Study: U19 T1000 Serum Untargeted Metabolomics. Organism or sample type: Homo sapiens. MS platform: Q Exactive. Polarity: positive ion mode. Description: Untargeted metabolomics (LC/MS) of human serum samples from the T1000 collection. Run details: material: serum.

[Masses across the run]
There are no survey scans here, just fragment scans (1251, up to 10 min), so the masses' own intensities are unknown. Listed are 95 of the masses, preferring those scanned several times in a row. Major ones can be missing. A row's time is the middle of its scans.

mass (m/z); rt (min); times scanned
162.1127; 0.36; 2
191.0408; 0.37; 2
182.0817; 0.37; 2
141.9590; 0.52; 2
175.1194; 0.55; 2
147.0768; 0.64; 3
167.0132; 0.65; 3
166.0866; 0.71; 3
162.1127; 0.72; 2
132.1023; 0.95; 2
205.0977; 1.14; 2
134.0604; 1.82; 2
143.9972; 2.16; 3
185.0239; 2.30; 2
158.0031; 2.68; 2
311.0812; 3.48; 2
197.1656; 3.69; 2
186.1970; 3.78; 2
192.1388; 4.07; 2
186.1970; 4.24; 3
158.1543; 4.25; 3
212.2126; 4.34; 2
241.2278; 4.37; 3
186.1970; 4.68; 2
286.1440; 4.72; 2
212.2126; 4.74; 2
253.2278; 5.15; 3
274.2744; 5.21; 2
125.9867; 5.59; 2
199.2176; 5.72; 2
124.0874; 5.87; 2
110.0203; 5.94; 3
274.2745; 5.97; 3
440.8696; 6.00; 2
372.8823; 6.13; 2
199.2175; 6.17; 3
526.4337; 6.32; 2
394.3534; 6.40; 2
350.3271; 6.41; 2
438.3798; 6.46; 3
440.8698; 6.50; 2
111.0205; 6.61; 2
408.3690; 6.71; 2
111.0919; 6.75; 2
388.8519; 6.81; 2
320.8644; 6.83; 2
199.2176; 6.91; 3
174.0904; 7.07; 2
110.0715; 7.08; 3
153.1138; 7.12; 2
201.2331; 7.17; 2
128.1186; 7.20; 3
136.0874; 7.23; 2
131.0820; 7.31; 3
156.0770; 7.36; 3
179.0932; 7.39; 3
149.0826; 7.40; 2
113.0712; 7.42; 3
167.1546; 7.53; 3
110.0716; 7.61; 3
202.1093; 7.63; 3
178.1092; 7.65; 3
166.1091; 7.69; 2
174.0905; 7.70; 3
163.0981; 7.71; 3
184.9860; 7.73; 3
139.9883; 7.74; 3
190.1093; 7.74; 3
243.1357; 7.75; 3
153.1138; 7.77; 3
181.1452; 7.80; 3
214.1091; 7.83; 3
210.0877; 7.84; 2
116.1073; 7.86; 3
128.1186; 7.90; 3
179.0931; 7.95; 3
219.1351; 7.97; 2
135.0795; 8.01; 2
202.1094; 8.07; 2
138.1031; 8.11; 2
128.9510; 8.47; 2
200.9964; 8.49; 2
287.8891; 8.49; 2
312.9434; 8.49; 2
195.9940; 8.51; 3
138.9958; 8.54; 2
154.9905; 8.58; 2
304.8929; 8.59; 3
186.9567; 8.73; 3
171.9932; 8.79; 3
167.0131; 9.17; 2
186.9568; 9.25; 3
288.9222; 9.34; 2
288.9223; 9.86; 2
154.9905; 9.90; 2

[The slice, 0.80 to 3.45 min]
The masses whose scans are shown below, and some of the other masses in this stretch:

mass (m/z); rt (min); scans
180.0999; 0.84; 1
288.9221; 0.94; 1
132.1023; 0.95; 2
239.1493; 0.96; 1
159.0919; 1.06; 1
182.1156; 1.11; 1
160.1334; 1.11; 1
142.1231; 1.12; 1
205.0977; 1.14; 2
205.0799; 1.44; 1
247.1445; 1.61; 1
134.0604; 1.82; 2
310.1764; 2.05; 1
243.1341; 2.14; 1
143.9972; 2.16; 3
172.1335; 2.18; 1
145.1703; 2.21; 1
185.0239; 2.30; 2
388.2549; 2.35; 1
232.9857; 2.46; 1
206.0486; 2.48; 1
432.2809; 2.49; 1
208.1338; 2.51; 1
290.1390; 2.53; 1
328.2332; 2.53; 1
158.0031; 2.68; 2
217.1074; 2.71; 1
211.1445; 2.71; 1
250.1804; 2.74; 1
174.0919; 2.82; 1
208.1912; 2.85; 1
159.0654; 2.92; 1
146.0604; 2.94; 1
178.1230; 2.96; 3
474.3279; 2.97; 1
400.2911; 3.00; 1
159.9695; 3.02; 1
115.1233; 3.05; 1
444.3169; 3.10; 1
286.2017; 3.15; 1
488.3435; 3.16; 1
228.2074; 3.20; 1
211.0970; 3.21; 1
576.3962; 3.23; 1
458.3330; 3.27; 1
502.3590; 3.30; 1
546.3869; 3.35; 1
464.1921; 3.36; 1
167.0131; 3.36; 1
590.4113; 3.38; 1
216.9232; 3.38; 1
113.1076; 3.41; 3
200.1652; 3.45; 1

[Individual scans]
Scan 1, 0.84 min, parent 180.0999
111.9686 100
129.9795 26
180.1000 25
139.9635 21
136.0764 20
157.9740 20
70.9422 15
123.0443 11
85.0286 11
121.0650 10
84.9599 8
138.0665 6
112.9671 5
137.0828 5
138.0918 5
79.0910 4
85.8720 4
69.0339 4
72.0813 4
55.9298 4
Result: The ion is C8H15NNaO2+. This ion alone may not settle the call. Much of the strong signal is not assigned to this ion.

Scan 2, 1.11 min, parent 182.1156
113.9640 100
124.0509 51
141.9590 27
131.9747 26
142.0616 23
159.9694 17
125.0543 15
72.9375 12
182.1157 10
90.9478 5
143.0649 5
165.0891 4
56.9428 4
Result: The ion is C8H17NNaO2+. This ion alone may not settle the call.

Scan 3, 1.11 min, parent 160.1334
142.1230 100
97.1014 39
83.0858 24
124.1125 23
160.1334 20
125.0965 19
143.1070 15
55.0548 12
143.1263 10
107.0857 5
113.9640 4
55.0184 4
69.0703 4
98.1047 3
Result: Pregabalin, C8H17NO2, [M+H]+, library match (level 2). SMILES CC(C)CC(CN)CC(=O)O Ambiguous: 8-aminooctanoic acid (NCCCCCCCC(=O)O) fits too.
Peaks:
55.0184 C3H3O+
55.0548 C4H7+
69.0703 C5H9+ (loss of C3H9NO2)
83.0858 C6H11+ (loss of C2H7NO2)
97.1014 C7H13+ (loss of CH5NO2)
107.0857 C8H11+ (loss of 2 H2O + NH3)
124.1125 C8H14N+ (loss of 2 H2O)
125.0965 C8H13O+ (loss of H2O + NH3)
142.1230 C8H16NO+ (loss of H2O)
143.1070 C8H15O2+ (loss of NH3)
160.1334 precursor

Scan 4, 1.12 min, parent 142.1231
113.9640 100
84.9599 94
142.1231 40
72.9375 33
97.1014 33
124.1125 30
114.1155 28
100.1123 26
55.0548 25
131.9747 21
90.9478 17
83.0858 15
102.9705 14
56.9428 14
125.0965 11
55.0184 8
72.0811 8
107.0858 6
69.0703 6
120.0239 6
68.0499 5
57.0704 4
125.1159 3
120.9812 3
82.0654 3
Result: Appears at about the same time as scan 3, and the two masses fit one molecule, C8H17NO2, as [M+H]+ there and [M+H-H2O]+ here. So this ion is probably C8H16NO+.

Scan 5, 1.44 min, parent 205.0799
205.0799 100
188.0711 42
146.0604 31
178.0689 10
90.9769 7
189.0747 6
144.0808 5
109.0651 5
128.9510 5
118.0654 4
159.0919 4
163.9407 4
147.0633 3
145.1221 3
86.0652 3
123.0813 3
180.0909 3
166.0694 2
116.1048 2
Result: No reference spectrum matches. No formula scored well. Mass differences fit HCN to 178.0689. Small ions: 159.0919 C10H11N2+, 144.0808 C10H10N+, 118.0654 C8H8N+.

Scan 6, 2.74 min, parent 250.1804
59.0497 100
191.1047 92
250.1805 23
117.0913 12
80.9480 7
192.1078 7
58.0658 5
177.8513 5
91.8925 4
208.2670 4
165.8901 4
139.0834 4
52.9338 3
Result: Tentative composition C15H24NO2+. This ion alone may not settle the call.
Peaks:
58.0658 C3H8N+
59.0497 C3H7O+
117.0913 C6H13O2+
250.1805 precursor

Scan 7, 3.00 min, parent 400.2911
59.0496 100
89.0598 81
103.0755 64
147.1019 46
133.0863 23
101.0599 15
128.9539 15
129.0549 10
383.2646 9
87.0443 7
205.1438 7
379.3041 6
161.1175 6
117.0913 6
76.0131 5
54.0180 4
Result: Likely formula C18H38O8 ([M+NH4]+, ion C18H42NO8+). Class: Organooxygen compounds.
Peaks:
59.0496 C3H7O+
87.0443 C4H7O2+
89.0598 C4H9O2+
101.0599 C5H9O2+
103.0755 C5H11O2+
117.0913 C6H13O2+
129.0549 C6H9O3+
133.0863 C6H13O3+
147.1019 C7H15O3+
161.1175 C8H17O3+
205.1438 C10H21O4+
383.2646 C18H39O8+ (loss of NH3)

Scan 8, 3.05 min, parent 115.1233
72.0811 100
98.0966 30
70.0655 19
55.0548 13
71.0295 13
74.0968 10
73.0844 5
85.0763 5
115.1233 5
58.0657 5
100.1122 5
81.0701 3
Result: Likely formula C6H14N2 ([M+H]+, ion C6H15N2+).
Peaks:
55.0548 C4H7+ (loss of C2H8N2)
58.0657 C3H8N+ (loss of C3H7N)
70.0655 C4H8N+ (loss of C2H7N)
72.0811 C4H10N+ (loss of C2H5N)
74.0968 C4H12N+ (loss of C2H3N)
85.0763 C4H9N2+ (loss of C2H6)
98.0966 C6H12N+ (loss of NH3)
115.1233 precursor
Structure candidates for C6H14N2 [M+H]+, most likely first:
2-(butylideneamino)ethanamine, CCCC=NCCN, p=0.12
2,3-dimethylpiperazine, CC1NCCNC1C, p=0.03
not listed, p=0.85

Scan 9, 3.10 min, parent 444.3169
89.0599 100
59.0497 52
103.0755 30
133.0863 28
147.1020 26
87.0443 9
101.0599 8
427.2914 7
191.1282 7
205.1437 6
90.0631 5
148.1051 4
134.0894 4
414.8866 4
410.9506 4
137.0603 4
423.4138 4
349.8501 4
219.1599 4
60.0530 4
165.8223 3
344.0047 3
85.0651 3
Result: Likely formula C20H42O9 ([M+NH4]+, ion C20H46NO9+). Class: Organooxygen compounds.
Peaks:
59.0497 C3H7O+
87.0443 C4H7O2+
89.0599 C4H9O2+
101.0599 C5H9O2+
103.0755 C5H11O2+
133.0863 C6H13O3+
147.1020 C7H15O3+
191.1282 C9H19O4+
205.1437 C10H21O4+
427.2914 C20H43O9+ (loss of NH3)

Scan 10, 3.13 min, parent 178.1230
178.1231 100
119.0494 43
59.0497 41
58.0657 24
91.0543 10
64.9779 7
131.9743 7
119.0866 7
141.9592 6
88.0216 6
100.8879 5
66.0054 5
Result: The ion is C11H16NO+.
Peaks:
58.0657 C3H8N+
59.0497 C3H7O+
91.0543 C7H7+ (loss of C4H9NO)
119.0494 C8H7O+ (loss of C3H9N)
119.0866 C9H11+ (loss of C2H5NO)
178.1231 precursor
Structure candidates for C11H16NO [M]+, most likely first:
(2-formylphenyl)methyl-trimethylazanium, C[N+](C)(C)Cc1ccccc1C=O, p=0.13
trimethyl(phenacyl)azanium, C[N+](C)(C)CC(=O)c1ccccc1, p=0.09
[(E)-2-(4-hydroxyphenyl)ethenyl]-trimethylazanium, C[N+](C)(C)C=Cc1ccc(O)cc1, p=0.03
not listed, p=0.75

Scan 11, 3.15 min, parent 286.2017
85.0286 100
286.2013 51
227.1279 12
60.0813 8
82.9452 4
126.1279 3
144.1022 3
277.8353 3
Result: acylcarnitine; CAR 8:1; C15H27NO4; [M+H]+.
Peaks:
60.0813 C3H10N+
85.0286 C4H5O2+
227.1279 C12H19O4+ (loss of C3H9N)
286.2013 precursor

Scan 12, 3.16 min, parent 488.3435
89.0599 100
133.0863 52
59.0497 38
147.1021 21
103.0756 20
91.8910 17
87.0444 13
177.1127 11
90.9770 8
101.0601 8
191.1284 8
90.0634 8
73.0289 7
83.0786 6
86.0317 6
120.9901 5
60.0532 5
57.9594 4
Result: Likely formula C22H46O10 ([M+NH4]+, ion C22H50NO10+).
Peaks:
59.0497 C3H7O+
73.0289 C3H5O2+
87.0444 C4H7O2+
89.0599 C4H9O2+
101.0601 C5H9O2+
103.0756 C5H11O2+
133.0863 C6H13O3+
147.1021 C7H15O3+
177.1127 C8H17O4+
191.1284 C9H19O4+
Structure candidates for C22H46O10 [M+NH4]+, most likely first:
CCCOCCOCCOCCOCCOCCOCCOCCOCCOCCOC, p=0.28
COCCOCCOCCOCCOCCOCCOCCOCCOCCOC(C)C, p=0.11
not listed, p=0.61

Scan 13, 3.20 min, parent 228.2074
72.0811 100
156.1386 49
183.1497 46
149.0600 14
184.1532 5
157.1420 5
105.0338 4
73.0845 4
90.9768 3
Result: The ion is C12H26N3O+.
Peaks:
72.0811 C4H10N+
105.0338 C7H5O+
156.1386 C9H18NO+ (loss of C3H8N2)
183.1497 C10H19N2O+ (loss of C2H7N)

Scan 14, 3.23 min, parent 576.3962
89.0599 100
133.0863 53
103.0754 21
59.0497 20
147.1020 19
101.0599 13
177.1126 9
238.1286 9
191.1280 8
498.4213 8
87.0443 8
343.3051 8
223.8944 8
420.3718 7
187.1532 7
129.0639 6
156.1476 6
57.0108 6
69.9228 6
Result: Likely formula C26H54O12 ([M+NH4]+, ion C26H58NO12+). Class: Organooxygen compounds.
Peaks:
59.0497 C3H7O+
87.0443 C4H7O2+
89.0599 C4H9O2+
101.0599 C5H9O2+
103.0754 C5H11O2+
133.0863 C6H13O3+
147.1020 C7H15O3+
177.1126 C8H17O4+
191.1280 C9H19O4+
238.1286 C9H20NO6+
Structure candidates for C26H54O12 [M+NH4]+, most likely first:
COCCOCCOCCOCCOCCOCCOCCOCCOCCOCCOCCOC(C)C, p=0.21
CCCOCCOCCOCCOCCOCCOCCOCCOCCOCCOCCOCCOC, p=0.09
CCCOCCOCCOCCOCC(COCCOCCOCCOC)OCCOCCOCCOC, p=0.04
not listed, p=0.66

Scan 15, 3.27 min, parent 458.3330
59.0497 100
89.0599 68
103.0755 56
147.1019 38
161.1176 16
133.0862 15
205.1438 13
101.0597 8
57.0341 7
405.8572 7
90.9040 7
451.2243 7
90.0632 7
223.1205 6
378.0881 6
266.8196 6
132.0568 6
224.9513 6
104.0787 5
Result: Likely formula C21H44O9 ([M+NH4]+, ion C21H48NO9+).
Peaks:
57.0341 C3H5O+
59.0497 C3H7O+
89.0599 C4H9O2+
101.0597 C5H9O2+
103.0755 C5H11O2+
133.0862 C6H13O3+
147.1019 C7H15O3+
161.1176 C8H17O3+
205.1438 C10H21O4+
Structure candidates for C21H44O9 [M+NH4]+, most likely first:
CCCCOCCOCCOCCOCCOCCOCCOCCOCCOC, p=0.17
not listed, p=0.83

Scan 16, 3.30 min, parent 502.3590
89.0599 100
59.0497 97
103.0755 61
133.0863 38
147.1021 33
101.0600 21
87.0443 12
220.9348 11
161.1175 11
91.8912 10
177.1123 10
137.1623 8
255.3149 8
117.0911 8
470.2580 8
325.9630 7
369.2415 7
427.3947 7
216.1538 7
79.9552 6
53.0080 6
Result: Likely formula C23H48O10 ([M+NH4]+, ion C23H52NO10+).
Peaks:
59.0497 C3H7O+
87.0443 C4H7O2+
89.0599 C4H9O2+
101.0600 C5H9O2+
103.0755 C5H11O2+
117.0911 C6H13O2+
133.0863 C6H13O3+
147.1021 C7H15O3+
161.1175 C8H17O3+
177.1123 C8H17O4+
Structure candidates for C23H48O10 [M+NH4]+, most likely first:
CCCCOCCOCCOCCOCCOCCOCCOCCOCCOCCOC, p=0.20
not listed, p=0.80

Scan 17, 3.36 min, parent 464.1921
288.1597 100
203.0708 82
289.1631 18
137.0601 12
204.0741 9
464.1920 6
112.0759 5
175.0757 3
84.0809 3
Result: Likely formula C23H29NO9 ([M+H]+, ion C23H30NO9+). Class: Organooxygen compounds.
Peaks:
112.0759 C6H10NO+
137.0601 C8H9O2+
203.0708 C12H11O3+
288.1597 C17H22NO3+
464.1920 precursor
Structure candidates for C23H29NO9 [M+H]+, most likely first:
COc1cc(C=CC=CC(=O)N2CCCCC2)ccc1OC1OC(C(=O)O)C(O)C(O)C1O (in silico), p=0.21
COc1ccc(C=CC=CC(=O)N2CCCCC2)cc1OC1OC(C(=O)O)C(O)C(O)C1O (in silico), p=0.03
not listed, p=0.76

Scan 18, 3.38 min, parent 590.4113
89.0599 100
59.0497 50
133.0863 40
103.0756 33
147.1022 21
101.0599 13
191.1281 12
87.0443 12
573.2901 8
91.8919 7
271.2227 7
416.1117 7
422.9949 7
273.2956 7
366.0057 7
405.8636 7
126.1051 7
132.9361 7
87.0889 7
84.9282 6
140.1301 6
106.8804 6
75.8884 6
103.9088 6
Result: Likely formula C27H56O12 ([M+NH4]+, ion C27H60NO12+).
Peaks:
59.0497 C3H7O+
87.0443 C4H7O2+
89.0599 C4H9O2+
101.0599 C5H9O2+
103.0756 C5H11O2+
133.0863 C6H13O3+
147.1022 C7H15O3+
191.1281 C9H19O4+

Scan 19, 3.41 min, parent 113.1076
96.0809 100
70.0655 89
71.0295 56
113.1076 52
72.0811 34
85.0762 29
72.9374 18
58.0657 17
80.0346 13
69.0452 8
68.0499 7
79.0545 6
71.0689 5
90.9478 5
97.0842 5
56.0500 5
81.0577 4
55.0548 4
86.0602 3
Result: The ion is C6H13N2+.
Peaks:
56.0500 C3H6N+ (loss of C3H7N)
58.0657 C3H8N+ (loss of C3H5N)
68.0499 C4H6N+ (loss of C2H7N)
69.0452 C3H5N2+ (loss of C3H8)
70.0655 C4H8N+ (loss of C2H5N)
72.0811 C4H10N+ (loss of C2H3N)
85.0762 C4H9N2+ (loss of C2H4)
96.0809 C6H10N+ (loss of NH3)
113.1076 precursor

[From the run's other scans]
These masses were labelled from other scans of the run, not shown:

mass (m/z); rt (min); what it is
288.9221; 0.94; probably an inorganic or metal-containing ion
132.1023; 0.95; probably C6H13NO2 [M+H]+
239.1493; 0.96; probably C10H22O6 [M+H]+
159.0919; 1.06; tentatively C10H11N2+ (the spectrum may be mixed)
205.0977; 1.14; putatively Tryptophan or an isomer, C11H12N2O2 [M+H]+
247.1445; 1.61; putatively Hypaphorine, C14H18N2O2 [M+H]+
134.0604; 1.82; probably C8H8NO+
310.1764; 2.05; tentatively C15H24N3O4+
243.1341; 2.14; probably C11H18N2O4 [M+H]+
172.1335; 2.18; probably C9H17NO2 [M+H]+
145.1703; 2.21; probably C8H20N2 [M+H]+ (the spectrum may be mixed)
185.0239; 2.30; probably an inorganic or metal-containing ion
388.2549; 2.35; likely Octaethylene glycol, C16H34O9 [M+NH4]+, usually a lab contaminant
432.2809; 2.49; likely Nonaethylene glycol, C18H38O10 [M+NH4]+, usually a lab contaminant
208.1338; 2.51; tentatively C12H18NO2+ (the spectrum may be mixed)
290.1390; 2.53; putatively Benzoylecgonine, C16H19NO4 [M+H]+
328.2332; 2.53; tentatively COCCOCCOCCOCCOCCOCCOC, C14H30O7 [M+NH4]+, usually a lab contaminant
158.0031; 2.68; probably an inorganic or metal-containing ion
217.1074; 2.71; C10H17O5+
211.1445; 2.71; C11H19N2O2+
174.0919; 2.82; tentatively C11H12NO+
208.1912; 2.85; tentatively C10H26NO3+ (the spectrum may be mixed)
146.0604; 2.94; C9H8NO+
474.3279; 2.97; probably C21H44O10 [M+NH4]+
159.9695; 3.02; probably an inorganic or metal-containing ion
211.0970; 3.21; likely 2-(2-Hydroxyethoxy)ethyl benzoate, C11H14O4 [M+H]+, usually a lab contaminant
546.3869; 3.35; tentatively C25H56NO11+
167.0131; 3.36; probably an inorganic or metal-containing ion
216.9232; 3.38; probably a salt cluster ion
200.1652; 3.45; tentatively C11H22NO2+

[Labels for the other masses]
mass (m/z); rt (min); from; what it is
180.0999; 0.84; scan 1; probably C8H15NNaO2+ (the spectrum may be mixed)
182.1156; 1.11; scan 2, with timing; probably [M+Na]+ of the molecule that gives 160.1334 (putatively Pregabalin or an isomer)
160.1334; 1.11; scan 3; putatively Pregabalin or an isomer, C8H17NO2 [M+H]+
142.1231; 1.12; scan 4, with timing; probably [M+H-H2O]+ of the molecule that gives 160.1334 (putatively Pregabalin or an isomer)
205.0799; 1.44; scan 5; unlabelled
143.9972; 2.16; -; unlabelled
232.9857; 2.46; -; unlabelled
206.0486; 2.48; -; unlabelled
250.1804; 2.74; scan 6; tentatively C15H24NO2+
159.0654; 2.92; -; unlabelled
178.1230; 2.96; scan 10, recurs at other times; C11H16NO+ (perhaps background, or a peak's tail)
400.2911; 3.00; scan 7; probably C18H38O8 [M+NH4]+, in a PEG-type series, so probably a contaminant
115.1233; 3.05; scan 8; probably C6H14N2 [M+H]+
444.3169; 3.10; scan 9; probably C20H42O9 [M+NH4]+, in a PEG-type series, so probably a contaminant
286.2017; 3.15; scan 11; CAR 8:1, C15H27NO4 [M+H]+
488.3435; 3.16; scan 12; probably C22H46O10 [M+NH4]+, in a PEG-type series, so probably a contaminant
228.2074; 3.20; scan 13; C12H26N3O+
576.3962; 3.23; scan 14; probably C26H54O12 [M+NH4]+, in a PEG-type series, so probably a contaminant
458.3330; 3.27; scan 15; probably C21H44O9 [M+NH4]+
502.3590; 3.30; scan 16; probably C23H48O10 [M+NH4]+
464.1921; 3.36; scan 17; probably C23H29NO9 [M+H]+
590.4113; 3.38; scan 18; probably C27H56O12 [M+NH4]+
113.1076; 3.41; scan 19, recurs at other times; C6H13N2+ (perhaps background, or a peak's tail)

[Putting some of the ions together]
- At 1.11 min, 3 masses probably come from one molecule, putatively Pregabalin or an isomer (C8H17NO2): 160.1334 [M+H]+, 182.1156 [M+Na]+ and 142.1231 [M+H-H2O]+.